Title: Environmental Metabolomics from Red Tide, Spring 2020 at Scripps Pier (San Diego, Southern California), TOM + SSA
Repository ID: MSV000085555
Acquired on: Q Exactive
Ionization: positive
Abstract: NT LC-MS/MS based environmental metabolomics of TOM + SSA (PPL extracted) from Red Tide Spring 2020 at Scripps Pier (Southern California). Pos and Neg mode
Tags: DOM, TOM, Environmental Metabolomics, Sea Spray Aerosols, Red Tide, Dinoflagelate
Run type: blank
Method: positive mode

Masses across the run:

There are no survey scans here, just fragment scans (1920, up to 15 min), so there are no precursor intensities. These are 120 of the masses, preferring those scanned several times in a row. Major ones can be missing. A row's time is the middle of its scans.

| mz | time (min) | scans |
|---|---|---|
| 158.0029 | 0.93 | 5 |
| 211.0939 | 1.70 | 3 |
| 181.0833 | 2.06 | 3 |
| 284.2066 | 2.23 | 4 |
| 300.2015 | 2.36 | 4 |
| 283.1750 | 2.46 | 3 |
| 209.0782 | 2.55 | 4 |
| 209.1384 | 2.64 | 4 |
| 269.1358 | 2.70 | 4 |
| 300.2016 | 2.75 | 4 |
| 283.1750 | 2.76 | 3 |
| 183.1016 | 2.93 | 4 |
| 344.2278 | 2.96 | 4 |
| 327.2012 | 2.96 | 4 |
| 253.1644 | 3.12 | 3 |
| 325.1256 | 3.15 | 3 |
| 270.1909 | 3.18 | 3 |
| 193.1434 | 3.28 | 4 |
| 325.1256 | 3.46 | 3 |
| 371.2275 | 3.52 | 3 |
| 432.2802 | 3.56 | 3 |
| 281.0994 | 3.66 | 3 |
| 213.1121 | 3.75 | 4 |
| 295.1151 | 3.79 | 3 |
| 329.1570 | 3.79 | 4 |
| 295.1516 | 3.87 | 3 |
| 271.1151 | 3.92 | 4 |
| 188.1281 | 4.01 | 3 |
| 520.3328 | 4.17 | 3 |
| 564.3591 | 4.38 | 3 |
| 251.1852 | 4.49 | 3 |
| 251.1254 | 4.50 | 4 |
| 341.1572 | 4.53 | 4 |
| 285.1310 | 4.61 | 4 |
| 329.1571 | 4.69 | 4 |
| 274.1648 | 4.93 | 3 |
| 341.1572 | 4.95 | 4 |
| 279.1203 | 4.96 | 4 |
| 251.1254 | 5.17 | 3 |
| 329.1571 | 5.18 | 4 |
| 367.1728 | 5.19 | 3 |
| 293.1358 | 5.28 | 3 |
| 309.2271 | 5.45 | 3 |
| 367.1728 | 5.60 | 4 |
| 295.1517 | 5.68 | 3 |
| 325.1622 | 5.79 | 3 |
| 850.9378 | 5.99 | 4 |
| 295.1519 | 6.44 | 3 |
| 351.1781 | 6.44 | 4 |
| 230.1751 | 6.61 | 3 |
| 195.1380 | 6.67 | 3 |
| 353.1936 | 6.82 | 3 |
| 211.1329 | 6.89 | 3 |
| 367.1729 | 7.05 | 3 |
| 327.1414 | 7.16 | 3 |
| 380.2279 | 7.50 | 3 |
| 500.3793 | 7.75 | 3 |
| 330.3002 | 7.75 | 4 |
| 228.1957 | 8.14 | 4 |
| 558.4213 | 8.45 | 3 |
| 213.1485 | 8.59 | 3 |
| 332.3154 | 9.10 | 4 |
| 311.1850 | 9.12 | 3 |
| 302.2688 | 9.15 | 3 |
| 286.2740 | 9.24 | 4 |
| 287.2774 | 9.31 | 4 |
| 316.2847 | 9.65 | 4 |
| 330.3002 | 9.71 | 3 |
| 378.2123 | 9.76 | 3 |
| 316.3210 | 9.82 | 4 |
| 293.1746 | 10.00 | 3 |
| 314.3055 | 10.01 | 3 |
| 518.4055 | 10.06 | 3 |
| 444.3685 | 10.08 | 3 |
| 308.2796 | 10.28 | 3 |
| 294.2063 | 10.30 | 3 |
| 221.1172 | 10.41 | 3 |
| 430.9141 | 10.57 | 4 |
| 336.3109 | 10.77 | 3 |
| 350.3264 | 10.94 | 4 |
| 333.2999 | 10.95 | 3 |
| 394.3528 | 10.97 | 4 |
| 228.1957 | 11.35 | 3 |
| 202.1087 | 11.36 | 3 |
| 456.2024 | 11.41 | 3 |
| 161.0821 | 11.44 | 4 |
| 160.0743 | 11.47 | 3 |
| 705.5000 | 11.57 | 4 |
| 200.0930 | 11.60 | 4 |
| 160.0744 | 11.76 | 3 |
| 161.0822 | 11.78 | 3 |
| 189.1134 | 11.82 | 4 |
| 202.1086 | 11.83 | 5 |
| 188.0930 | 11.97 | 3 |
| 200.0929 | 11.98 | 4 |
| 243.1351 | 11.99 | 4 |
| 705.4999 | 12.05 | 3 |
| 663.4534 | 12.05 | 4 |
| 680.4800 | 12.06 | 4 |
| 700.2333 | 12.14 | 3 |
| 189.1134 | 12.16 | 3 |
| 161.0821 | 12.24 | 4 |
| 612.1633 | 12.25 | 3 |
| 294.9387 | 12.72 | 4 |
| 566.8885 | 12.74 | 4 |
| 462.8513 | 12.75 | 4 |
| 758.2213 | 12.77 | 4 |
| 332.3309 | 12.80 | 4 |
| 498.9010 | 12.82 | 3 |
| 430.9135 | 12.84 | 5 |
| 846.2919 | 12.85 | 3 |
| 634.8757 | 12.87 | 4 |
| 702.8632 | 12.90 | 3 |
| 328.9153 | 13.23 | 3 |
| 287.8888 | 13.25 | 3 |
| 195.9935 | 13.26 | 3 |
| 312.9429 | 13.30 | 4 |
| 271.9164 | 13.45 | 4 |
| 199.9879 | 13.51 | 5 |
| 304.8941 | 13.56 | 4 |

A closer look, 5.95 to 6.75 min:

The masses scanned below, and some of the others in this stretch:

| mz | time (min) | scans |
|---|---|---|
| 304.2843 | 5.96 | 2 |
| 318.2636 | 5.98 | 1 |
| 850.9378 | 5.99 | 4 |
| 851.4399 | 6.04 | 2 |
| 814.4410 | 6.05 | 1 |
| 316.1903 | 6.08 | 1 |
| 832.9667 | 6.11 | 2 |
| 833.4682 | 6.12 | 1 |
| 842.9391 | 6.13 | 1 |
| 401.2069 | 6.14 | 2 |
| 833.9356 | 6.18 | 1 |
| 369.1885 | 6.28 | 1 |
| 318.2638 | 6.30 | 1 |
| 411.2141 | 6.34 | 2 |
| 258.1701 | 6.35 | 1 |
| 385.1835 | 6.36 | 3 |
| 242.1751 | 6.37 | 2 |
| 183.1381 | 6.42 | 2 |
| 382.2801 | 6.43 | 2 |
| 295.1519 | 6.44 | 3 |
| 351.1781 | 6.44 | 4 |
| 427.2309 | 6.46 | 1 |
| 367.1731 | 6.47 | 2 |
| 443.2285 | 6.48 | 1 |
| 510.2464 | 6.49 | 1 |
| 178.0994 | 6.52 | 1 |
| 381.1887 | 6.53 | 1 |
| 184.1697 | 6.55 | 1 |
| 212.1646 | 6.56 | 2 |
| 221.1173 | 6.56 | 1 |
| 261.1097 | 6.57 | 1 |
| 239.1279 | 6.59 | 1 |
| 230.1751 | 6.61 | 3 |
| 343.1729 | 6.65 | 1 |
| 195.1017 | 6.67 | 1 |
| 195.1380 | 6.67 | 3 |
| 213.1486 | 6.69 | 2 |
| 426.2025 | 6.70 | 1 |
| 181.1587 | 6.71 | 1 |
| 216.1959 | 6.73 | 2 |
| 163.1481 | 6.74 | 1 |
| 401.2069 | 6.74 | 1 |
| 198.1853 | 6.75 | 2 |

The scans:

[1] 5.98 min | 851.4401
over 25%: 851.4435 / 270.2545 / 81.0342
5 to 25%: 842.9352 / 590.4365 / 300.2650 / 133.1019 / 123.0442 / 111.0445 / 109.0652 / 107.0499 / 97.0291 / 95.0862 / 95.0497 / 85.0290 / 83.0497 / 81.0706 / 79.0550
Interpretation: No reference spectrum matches. No formula scored well. By mass alone: 133.1019 C10H13+, 123.0442 C7H7O2+, 111.0445 C6H7O2+, 109.0652 C7H9O+, 107.0499 C7H7O+, 97.0291 C5H5O2+, 95.0862 C7H11+, 95.0497 C6H7O+, 85.0290 C4H5O2+, 83.0497 C5H7O+, 81.0706 C6H9+, 81.0342 C5H5O+, 79.0550 C6H7+.

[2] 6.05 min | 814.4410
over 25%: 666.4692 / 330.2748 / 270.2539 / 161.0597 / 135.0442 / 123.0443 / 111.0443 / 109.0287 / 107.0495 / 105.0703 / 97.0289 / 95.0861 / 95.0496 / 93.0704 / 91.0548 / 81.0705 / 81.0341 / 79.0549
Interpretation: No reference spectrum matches. No formula scored well. By mass alone: 123.0443 C7H7O2+, 111.0443 C6H7O2+, 109.0287 C6H5O2+, 107.0495 C7H7O+, 105.0703 C8H9+, 97.0289 C5H5O2+, 95.0861 C7H11+, 95.0496 C6H7O+, 93.0704 C7H9+, 91.0548 C7H7+, 81.0705 C6H9+, 81.0341 C5H5O+, 79.0549 C6H7+.

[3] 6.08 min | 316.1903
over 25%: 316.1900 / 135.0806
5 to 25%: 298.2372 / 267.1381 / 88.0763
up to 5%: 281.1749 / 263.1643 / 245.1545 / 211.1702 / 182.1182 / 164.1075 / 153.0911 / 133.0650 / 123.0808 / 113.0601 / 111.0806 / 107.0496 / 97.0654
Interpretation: Likely formula C19H25NO3 ([M+H]+, ion C19H26NO3+). Confidence 0.95. Class: Benzene and substituted derivatives.
Possible structures for C19H25NO3 [M+H]+ (probability): 21% CNCC(O)COc1ccc(C(C)(C)c2ccc(O)cc2)cc1 (in silico) | 79% other
Assigned peaks: 88.0763 C4H10NO+ | 107.0496 C7H7O+ | 111.0806 C7H11O+ | 113.0601 C6H9O2+ | 135.0806 C9H11O+ | 182.1182 C10H16NO2+ | 263.1643 C16H23O3+ | 267.1381 C18H19O2+ | 316.1900 precursor

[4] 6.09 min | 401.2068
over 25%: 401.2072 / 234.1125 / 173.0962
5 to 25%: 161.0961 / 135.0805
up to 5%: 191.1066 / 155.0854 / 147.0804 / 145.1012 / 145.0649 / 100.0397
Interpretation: Likely formula C22H28N2O5 ([M+H]+, ion C22H29N2O5+). Confidence 0.88.
Possible structures for C22H28N2O5 [M+H]+ (probability): 20% CC(Cc1ccc(OCC2CNC(=O)O2)cc1)NCC(O)COc1ccccc1 (in silico) | 80% other
Assigned peaks: 100.0397 C4H6NO2+ | 135.0805 C9H11O+ | 147.0804 C10H11O+ | 161.0961 C11H13O+ | 173.0962 C12H13O+ | 234.1125 C13H16NO3+ | 401.2072 precursor

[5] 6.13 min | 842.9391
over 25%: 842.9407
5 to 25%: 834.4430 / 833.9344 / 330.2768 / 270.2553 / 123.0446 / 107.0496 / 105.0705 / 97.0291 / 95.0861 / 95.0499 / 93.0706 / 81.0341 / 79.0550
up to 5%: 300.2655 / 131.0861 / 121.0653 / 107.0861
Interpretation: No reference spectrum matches. No formula scored well. By mass alone: 131.0861 C10H11+, 123.0446 C7H7O2+, 121.0653 C8H9O+, 107.0861 C8H11+, 107.0496 C7H7O+, 105.0705 C8H9+, 97.0291 C5H5O2+, 95.0861 C7H11+, 95.0499 C6H7O+, 93.0706 C7H9+, 81.0341 C5H5O+, 79.0550 C6H7+.

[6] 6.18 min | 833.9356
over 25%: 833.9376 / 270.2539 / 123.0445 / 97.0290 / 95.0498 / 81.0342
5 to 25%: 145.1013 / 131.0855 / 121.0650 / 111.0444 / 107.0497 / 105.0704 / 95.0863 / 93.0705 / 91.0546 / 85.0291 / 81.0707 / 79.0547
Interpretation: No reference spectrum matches. No formula scored well. By mass alone: 145.1013 C11H13+, 131.0855 C10H11+, 123.0445 C7H7O2+, 121.0650 C8H9O+, 111.0444 C6H7O2+, 107.0497 C7H7O+, 105.0704 C8H9+, 97.0290 C5H5O2+, 95.0863 C7H11+, 95.0498 C6H7O+, 93.0705 C7H9+, 91.0546 C7H7+, 85.0291 C4H5O2+, 81.0707 C6H9+, 81.0342 C5H5O+, 79.0547 C6H7+.

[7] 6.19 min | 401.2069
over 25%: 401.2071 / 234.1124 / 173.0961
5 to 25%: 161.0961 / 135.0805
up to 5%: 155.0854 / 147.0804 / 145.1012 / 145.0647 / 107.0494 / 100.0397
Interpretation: Likely formula C22H28N2O5 ([M+H]+, ion C22H29N2O5+). Confidence 0.88.
Possible structures for C22H28N2O5 [M+H]+ (probability): 20% CC(Cc1ccc(OCC2CNC(=O)O2)cc1)NCC(O)COc1ccccc1 (in silico) | 80% other
Assigned peaks: 100.0397 C4H6NO2+ | 135.0805 C9H11O+ | 147.0804 C10H11O+ | 161.0961 C11H13O+ | 173.0961 C12H13O+ | 234.1124 C13H16NO3+ | 401.2071 precursor

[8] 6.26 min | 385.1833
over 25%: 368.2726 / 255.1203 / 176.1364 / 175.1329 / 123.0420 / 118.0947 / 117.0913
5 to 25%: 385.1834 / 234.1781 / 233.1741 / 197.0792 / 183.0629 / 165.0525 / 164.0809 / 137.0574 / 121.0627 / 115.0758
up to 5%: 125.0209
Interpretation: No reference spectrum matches. No formula scored well. By mass alone: 117.0913 C6H13O2+, 115.0758 C6H11O2+.

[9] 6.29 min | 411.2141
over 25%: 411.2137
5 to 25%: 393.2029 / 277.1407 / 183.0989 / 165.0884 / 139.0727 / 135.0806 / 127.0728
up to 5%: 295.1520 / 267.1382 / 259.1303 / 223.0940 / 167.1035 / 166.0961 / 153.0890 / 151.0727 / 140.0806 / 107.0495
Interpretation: Likely formula C21H26N6O3 ([M+H]+, ion C21H27N6O3+). Confidence 0.92. Class: Benzene and substituted derivatives.
Possible structures for C21H26N6O3 [M+H]+ (probability): 21% CC(C)(c1ccc(O)cc1)c1ccc(OCC(O)CNc2nc(N)nc(N)n2)cc1 (in silico) | 79% other
Assigned peaks: 107.0495 C7H7O+ | 135.0806 C9H11O+ | 165.0884 C6H9N6+ | 183.0989 C6H11N6O+ | 223.0940 C8H11N6O2+ | 259.1303 C12H15N6O+ | 277.1407 C12H17N6O2+ | 295.1520 C12H19N6O3+ | 411.2137 precursor

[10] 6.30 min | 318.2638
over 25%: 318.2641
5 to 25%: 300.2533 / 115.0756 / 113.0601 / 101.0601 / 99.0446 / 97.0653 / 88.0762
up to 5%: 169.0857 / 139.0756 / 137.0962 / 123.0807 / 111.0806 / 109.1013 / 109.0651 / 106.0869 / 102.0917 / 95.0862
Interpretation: Ion formula probably C17H36NO4+. Confidence 0.82.
Assigned peaks: 88.0762 C4H10NO+ | 95.0862 C7H11+ | 97.0653 C6H9O+ | 99.0446 C5H7O2+ | 101.0601 C5H9O2+ | 102.0917 C5H12NO+ | 106.0869 C4H12NO2+ | 109.0651 C7H9O+ | 109.1013 C8H13+ | 111.0806 C7H11O+ | 113.0601 C6H9O2+ | 115.0756 C6H11O2+ | 123.0807 C8H11O+ | 137.0962 C9H13O+ | 139.0756 C8H11O2+ | 169.0857 C9H13O3+ | 300.2533 C17H34NO3+ | 318.2641 precursor

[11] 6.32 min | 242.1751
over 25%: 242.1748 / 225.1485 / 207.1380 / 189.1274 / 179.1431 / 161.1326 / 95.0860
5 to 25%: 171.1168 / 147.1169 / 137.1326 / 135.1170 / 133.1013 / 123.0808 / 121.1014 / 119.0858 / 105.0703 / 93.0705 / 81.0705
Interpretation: Ion formula C13H24NO3+; adduct and structure open. Confidence 0.99.
Assigned peaks: 81.0705 C6H9+ | 93.0705 C7H9+ | 95.0860 C7H11+ | 105.0703 C8H9+ | 119.0858 C9H11+ | 121.1014 C9H13+ | 123.0808 C8H11O+ | 133.1013 C10H13+ | 135.1170 C10H15+ | 137.1326 C10H17+ | 147.1169 C11H15+ | 161.1326 C12H17+ | 171.1168 C13H15+ | 179.1431 C12H19O+ | 189.1274 C13H17O+ | 207.1380 C13H19O2+ | 225.1485 C13H21O3+ | 242.1748 precursor

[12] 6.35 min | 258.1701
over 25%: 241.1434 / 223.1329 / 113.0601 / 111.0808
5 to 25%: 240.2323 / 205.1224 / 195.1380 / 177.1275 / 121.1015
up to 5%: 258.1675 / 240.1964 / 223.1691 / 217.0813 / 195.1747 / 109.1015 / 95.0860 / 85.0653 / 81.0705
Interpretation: Ion formula C13H24NO4+; adduct and structure open. Confidence 1.00. Class: Lactones.
Assigned peaks: 95.0860 C7H11+ | 111.0808 C7H11O+ | 113.0601 C6H9O2+ | 121.1015 C9H13+ | 177.1275 C12H17O+ | 195.1380 C12H19O2+ | 205.1224 C13H17O2+ | 223.1329 C13H19O3+ | 241.1434 C13H21O4+

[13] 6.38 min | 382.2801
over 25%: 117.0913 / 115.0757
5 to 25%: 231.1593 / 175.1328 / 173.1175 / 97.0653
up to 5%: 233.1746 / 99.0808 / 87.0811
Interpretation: Likely formula C18H36O7 ([M+NH4]+, ion C18H40NO7+). Confidence 0.99. Class: Organooxygen compounds.
Possible structures for C18H36O7 [M+NH4]+ (probability): 7% CC(O)COC(C)COC(C)COC(C)COC(C)COCC1CO1 (in silico) | 4% CC(O)COC(C)COCC(C)OCC(C)OCC1COC(C)(C)O1 | 3% CC(=O)COCC(C)OCC(C)OCC(C)OCC(C)OCC(C)O (in silico) | 86% other
Assigned peaks: 97.0653 C6H9O+ | 115.0757 C6H11O2+ | 117.0913 C6H13O2+ | 173.1175 C9H17O3+ | 175.1328 C9H19O3+

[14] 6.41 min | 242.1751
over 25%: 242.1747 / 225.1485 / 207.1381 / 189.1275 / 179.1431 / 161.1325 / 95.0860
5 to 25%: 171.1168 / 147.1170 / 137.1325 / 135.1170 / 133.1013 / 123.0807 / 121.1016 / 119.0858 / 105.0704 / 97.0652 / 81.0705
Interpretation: Ion formula C13H24NO3+; adduct and structure open. Confidence 0.99.
Assigned peaks: 81.0705 C6H9+ | 95.0860 C7H11+ | 97.0652 C6H9O+ | 105.0704 C8H9+ | 119.0858 C9H11+ | 121.1016 C9H13+ | 123.0807 C8H11O+ | 133.1013 C10H13+ | 135.1170 C10H15+ | 137.1325 C10H17+ | 147.1170 C11H15+ | 161.1325 C12H17+ | 171.1168 C13H15+ | 179.1431 C12H19O+ | 189.1275 C13H17O+ | 207.1381 C13H19O2+ | 225.1485 C13H21O3+ | 242.1747 precursor

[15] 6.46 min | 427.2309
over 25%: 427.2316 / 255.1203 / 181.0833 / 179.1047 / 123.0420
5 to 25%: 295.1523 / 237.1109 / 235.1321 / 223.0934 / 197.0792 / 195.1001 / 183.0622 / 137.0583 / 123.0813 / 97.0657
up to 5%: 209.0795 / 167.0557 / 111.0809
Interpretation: Likely formula C20H36O8 ([M+Na]+, ion C20H36NaO8+). Confidence 0.95.
Assigned peaks: 97.0657 C6H9O+ | 111.0809 C7H11O+ | 123.0420 C5H8NaO2+ | 123.0813 C8H11O+ | 137.0583 C6H10NaO2+ | 167.0557 C5H11O6+ | 179.1047 C9H16NaO2+ | 181.0833 C8H14NaO3+ | 195.1001 C9H16NaO3+ | 197.0792 C8H14NaO4+ | 209.0795 C9H14NaO4+ | 235.1321 C12H20NaO3+ | 237.1109 C11H18NaO4+ | 255.1203 C11H20NaO5+ | 295.1523 C14H24NaO5+ | 427.2316 precursor

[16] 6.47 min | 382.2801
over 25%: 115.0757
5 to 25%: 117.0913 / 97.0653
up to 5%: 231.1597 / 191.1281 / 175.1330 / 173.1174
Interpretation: Likely formula C18H36O7 ([M+NH4]+, ion C18H40NO7+). Confidence 0.99.
Possible structures for C18H36O7 [M+NH4]+ (probability): 7% CC(O)COC(C)COC(C)COC(C)COC(C)COCC1CO1 (in silico) | 4% CC(O)COC(C)COCC(C)OCC(C)OCC1COC(C)(C)O1 | 3% CC(=O)COCC(C)OCC(C)OCC(C)OCC(C)OCC(C)O (in silico) | 86% other
Assigned peaks: 97.0653 C6H9O+ | 115.0757 C6H11O2+ | 117.0913 C6H13O2+ | 173.1174 C9H17O3+ | 175.1330 C9H19O3+

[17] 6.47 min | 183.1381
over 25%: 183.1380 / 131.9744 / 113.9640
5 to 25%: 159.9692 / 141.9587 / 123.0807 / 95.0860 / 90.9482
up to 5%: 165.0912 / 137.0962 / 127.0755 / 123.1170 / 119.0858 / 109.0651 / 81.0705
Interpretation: Ion formula probably C11H19O2+. Possibly formed in the source. Some main peaks are unassigned, so the spectrum may be mixed.

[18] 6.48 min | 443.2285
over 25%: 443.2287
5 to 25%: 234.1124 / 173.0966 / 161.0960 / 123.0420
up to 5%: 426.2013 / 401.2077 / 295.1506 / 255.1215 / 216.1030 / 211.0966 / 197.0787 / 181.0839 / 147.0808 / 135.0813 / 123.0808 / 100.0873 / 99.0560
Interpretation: Likely formula C23H30N4O5 ([M+H]+, ion C23H31N4O5+). Confidence 0.73.
Assigned peaks: 99.0560 C4H7N2O+ | 100.0873 C4H10N3+ | 123.0808 C8H11O+ | 135.0813 C9H11O+ | 147.0808 C10H11O+ | 161.0960 C11H13O+ | 173.0966 C12H13O+ | 211.0966 C11H15O4+ | 216.1030 C13H14NO2+ | 234.1124 C13H16NO3+ | 255.1215 C11H17N3O4+• | 401.2077 C22H29N2O5+ | 443.2287 precursor

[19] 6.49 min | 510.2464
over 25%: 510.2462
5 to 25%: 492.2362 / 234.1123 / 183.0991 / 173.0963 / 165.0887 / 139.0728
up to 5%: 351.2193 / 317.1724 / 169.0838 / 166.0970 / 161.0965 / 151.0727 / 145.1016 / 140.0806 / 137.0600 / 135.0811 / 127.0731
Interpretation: Ion formula probably C25H32N7O5+. Confidence 0.58.
Possible structures for C25H31N7O5 [M+H]+ (probability): 19% CC(C)(c1ccc(OCC(O)CNc2nc(N)nc(N)n2)cc1)c1ccc(OCC2CNC(=O)O2)cc1 (in silico) | 81% other
Assigned peaks: 135.0811 C9H11O+ | 145.1016 C11H13+ | 161.0965 C11H13O+ | 165.0887 C6H9N6+ | 173.0963 C12H13O+ | 492.2362 C25H30N7O4+ | 510.2462 precursor

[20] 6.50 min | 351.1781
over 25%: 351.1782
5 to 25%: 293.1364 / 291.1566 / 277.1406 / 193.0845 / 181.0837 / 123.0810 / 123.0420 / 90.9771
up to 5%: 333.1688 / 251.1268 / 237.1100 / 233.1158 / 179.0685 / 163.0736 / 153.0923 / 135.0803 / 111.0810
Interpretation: Ion formula probably C17H28NaO6+. Confidence 0.75.
Assigned peaks: 111.0810 C7H11O+ | 123.0420 C5H8NaO2+ | 123.0810 C8H11O+ | 135.0803 C9H11O+ | 153.0923 C9H13O2+ | 163.0736 C8H12NaO2+ | 179.0685 C8H12NaO3+ | 181.0837 C8H14NaO3+ | 193.0845 C9H14NaO3+ | 233.1158 C12H18NaO3+ | 237.1100 C11H18NaO4+ | 251.1268 C12H20NaO4+ | 293.1364 C14H22NaO5+ | 333.1688 C17H26NaO5+ | 351.1782 precursor

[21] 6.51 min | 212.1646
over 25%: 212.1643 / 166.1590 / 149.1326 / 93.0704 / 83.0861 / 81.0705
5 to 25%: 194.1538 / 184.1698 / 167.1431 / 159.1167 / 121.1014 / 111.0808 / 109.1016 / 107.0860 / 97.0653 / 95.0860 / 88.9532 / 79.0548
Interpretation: Ion formula C12H22NO2+; adduct and structure open. Confidence 1.00.
Assigned peaks: 79.0548 C6H7+ | 81.0705 C6H9+ | 83.0861 C6H11+ | 93.0704 C7H9+ | 95.0860 C7H11+ | 97.0653 C6H9O+ | 107.0860 C8H11+ | 109.1016 C8H13+ | 111.0808 C7H11O+ | 121.1014 C9H13+ | 149.1326 C11H17+ | 159.1167 C12H15+ | 166.1590 C11H20N+ | 167.1431 C11H19O+ | 184.1698 C11H22NO+ | 194.1538 C12H20NO+ | 212.1643 precursor

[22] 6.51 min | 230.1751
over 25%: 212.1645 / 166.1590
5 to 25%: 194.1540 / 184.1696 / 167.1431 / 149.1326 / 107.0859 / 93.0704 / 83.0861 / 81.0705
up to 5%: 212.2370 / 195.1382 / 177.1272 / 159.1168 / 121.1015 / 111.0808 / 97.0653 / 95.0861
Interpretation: Likely formula C12H23NO3 ([M+H]+, ion C12H24NO3+). Confidence 0.98. Class: Fatty Acyls.
Possible structures for C12H23NO3 [M+H]+ (probability): 21% 12-amino-12-oxododecanoic acid, NC(=O)CCCCCCCCCCC(=O)O (in silico) | 79% other
Assigned peaks: 81.0705 C6H9+ | 83.0861 C6H11+ | 93.0704 C7H9+ | 95.0861 C7H11+ | 107.0859 C8H11+ | 121.1015 C9H13+ | 149.1326 C11H17+ | 166.1590 C11H20N+ | 167.1431 C11H19O+ | 184.1696 C11H22NO+ | 194.1540 C12H20NO+ | 212.1645 C12H22NO2+

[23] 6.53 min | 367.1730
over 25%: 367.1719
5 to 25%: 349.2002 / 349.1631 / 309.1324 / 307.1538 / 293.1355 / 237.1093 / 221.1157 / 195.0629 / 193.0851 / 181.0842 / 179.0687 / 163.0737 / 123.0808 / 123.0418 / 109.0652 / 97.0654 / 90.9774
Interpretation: Ion formula probably C17H28NaO7+. Confidence 0.56.
Assigned peaks: 97.0654 C6H9O+ | 109.0652 C7H9O+ | 123.0418 C5H8NaO2+ | 123.0808 C8H11O+ | 163.0737 C8H12NaO2+ | 179.0687 C8H12NaO3+ | 181.0842 C8H14NaO3+ | 193.0851 C9H14NaO3+ | 195.0629 C8H12NaO4+ | 221.1157 C11H18NaO3+ | 307.1538 C15H24NaO5+ | 309.1324 C14H22NaO6+ | 349.1631 C17H26NaO6+ | 367.1719 precursor

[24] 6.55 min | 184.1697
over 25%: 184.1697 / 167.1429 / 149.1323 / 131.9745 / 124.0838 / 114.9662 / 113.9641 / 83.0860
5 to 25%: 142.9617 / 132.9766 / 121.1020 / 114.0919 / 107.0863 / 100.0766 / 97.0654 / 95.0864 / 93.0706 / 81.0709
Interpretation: Likely formula C11H21NO ([M+H]+, ion C11H22NO+).

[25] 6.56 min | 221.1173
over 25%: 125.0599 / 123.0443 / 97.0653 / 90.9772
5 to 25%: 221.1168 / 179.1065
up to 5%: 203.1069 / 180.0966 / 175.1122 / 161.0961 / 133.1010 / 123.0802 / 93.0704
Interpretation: Likely formula C13H16O3 ([M+H]+, ion C13H17O3+). Confidence 0.87.
Possible structures for C13H16O3 [M+H]+ (probability): 17% 2-(2,5-dimethylfuran-3-carbonyl)cyclohexan-1-one, Cc1cc(C(=O)C2CCCCC2=O)c(C)o1 | 83% other
Assigned peaks: 97.0653 C6H9O+ | 123.0443 C7H7O2+ | 125.0599 C7H9O2+ | 161.0961 C11H13O+ | 179.1065 C11H15O2+ | 221.1168 precursor

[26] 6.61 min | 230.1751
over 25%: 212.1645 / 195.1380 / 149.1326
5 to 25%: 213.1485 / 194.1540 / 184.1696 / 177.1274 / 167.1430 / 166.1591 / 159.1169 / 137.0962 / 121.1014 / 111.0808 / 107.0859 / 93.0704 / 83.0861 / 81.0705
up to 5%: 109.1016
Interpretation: Likely formula C12H23NO3 ([M+H]+, ion C12H24NO3+). Confidence 0.97. Class: Fatty Acyls.
Possible structures for C12H23NO3 [M+H]+ (probability): 21% 12-amino-12-oxododecanoic acid, NC(=O)CCCCCCCCCCC(=O)O (in silico) | 79% other
Assigned peaks: 81.0705 C6H9+ | 83.0861 C6H11+ | 93.0704 C7H9+ | 107.0859 C8H11+ | 109.1016 C8H13+ | 111.0808 C7H11O+ | 121.1014 C9H13+ | 137.0962 C9H13O+ | 149.1326 C11H17+ | 159.1169 C12H15+ | 166.1591 C11H20N+ | 167.1430 C11H19O+ | 177.1274 C12H17O+ | 184.1696 C11H22NO+ | 194.1540 C12H20NO+ | 195.1380 C12H19O2+ | 212.1645 C12H22NO2+ | 213.1485 C12H21O3+

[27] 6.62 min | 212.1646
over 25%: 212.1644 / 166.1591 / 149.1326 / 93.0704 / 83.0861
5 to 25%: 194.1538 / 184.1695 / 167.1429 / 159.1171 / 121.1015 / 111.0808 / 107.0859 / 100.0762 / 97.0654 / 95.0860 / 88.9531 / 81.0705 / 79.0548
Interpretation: Elutes with scan 22, and the two masses fit one molecule, C12H23NO3, as [M+H]+ there and [M+H-H2O]+ here. That would make the ion C12H22NO2+.
Assigned peaks: 79.0548 C6H7+ | 81.0705 C6H9+ | 83.0861 C6H11+ | 93.0704 C7H9+ | 95.0860 C7H11+ | 97.0654 C6H9O+ | 100.0762 C5H10NO+ | 107.0859 C8H11+ | 111.0808 C7H11O+ | 121.1015 C9H13+ | 149.1326 C11H17+ | 159.1171 C12H15+ | 166.1591 C11H20N+ | 167.1429 C11H19O+ | 184.1695 C11H22NO+ | 194.1538 C12H20NO+ | 212.1644 precursor

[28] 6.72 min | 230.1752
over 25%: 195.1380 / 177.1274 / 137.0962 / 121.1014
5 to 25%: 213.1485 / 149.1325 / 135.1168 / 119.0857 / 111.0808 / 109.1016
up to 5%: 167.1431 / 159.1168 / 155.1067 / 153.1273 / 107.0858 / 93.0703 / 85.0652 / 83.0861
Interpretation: Likely formula C12H20O3 ([M+NH4]+, ion C12H24NO3+). Confidence 0.97. Class: Lactones.
Assigned peaks: 109.1016 C8H13+ | 111.0808 C7H11O+ | 119.0857 C9H11+ | 121.1014 C9H13+ | 135.1168 C10H15+ | 137.0962 C9H13O+ | 149.1325 C11H17+ | 153.1273 C10H17O+ | 159.1168 C12H15+ | 177.1274 C12H17O+ | 195.1380 C12H19O2+ | 213.1485 C12H21O3+

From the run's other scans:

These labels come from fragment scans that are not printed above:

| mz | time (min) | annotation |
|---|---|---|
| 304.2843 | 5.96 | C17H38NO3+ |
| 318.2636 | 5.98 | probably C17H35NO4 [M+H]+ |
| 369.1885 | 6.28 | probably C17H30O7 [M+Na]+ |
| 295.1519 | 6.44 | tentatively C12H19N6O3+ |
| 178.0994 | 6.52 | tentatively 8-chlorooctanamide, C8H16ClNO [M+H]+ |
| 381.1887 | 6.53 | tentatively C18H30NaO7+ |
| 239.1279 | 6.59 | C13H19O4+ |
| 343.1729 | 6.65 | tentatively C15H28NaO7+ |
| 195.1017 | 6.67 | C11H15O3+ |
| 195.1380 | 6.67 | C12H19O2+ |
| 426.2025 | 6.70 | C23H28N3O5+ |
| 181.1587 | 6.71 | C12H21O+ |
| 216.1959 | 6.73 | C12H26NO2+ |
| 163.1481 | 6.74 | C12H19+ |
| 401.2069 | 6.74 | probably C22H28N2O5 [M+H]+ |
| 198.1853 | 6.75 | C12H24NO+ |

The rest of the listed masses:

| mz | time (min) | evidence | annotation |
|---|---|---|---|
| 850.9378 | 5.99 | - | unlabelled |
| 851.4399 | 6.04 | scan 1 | unlabelled |
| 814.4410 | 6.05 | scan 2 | unlabelled |
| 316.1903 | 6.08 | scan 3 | probably C19H25NO3 [M+H]+ |
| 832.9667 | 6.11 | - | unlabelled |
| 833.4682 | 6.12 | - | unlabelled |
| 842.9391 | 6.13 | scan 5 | unlabelled |
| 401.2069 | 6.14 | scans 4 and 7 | probably C22H28N2O5 [M+H]+ |
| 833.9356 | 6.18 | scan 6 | unlabelled |
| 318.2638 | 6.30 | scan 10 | tentatively C17H36NO4+ |
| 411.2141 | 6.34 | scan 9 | probably C21H26N6O3 [M+H]+ |
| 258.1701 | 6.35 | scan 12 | C13H24NO4+ |
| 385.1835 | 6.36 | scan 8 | unlabelled |
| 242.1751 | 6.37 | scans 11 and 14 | C13H24NO3+ |
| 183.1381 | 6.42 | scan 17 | tentatively C11H19O2+ (the spectrum may be mixed) |
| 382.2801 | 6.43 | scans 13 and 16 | probably C18H36O7 [M+NH4]+ |
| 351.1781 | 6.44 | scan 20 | tentatively C17H28NaO6+ |
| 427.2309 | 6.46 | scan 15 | probably C20H36O8 [M+Na]+ |
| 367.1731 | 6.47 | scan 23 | tentatively C17H28NaO7+ |
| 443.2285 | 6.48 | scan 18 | probably C23H30N4O5 [M+H]+ |
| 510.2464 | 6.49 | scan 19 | tentatively C25H32N7O5+ |
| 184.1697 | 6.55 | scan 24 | probably C11H21NO [M+H]+ |
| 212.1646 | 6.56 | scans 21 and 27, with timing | probably [M+H-H2O]+ of the molecule that gives 230.1751 (C12H23NO3) |
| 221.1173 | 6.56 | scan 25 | probably C13H16O3 [M+H]+ |
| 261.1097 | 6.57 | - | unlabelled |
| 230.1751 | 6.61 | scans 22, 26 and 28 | probably C12H23NO3 [M+H]+ |
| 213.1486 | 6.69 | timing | probably [M+H-NH3]+ of the molecule that gives 230.1751 (C12H23NO3) |

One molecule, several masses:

- At 6.61 min, 3 masses probably come from one molecule, C12H23NO3: 230.1751 [M+H]+, 212.1646 [M+H-H2O]+ and 213.1486 [M+H-NH3]+.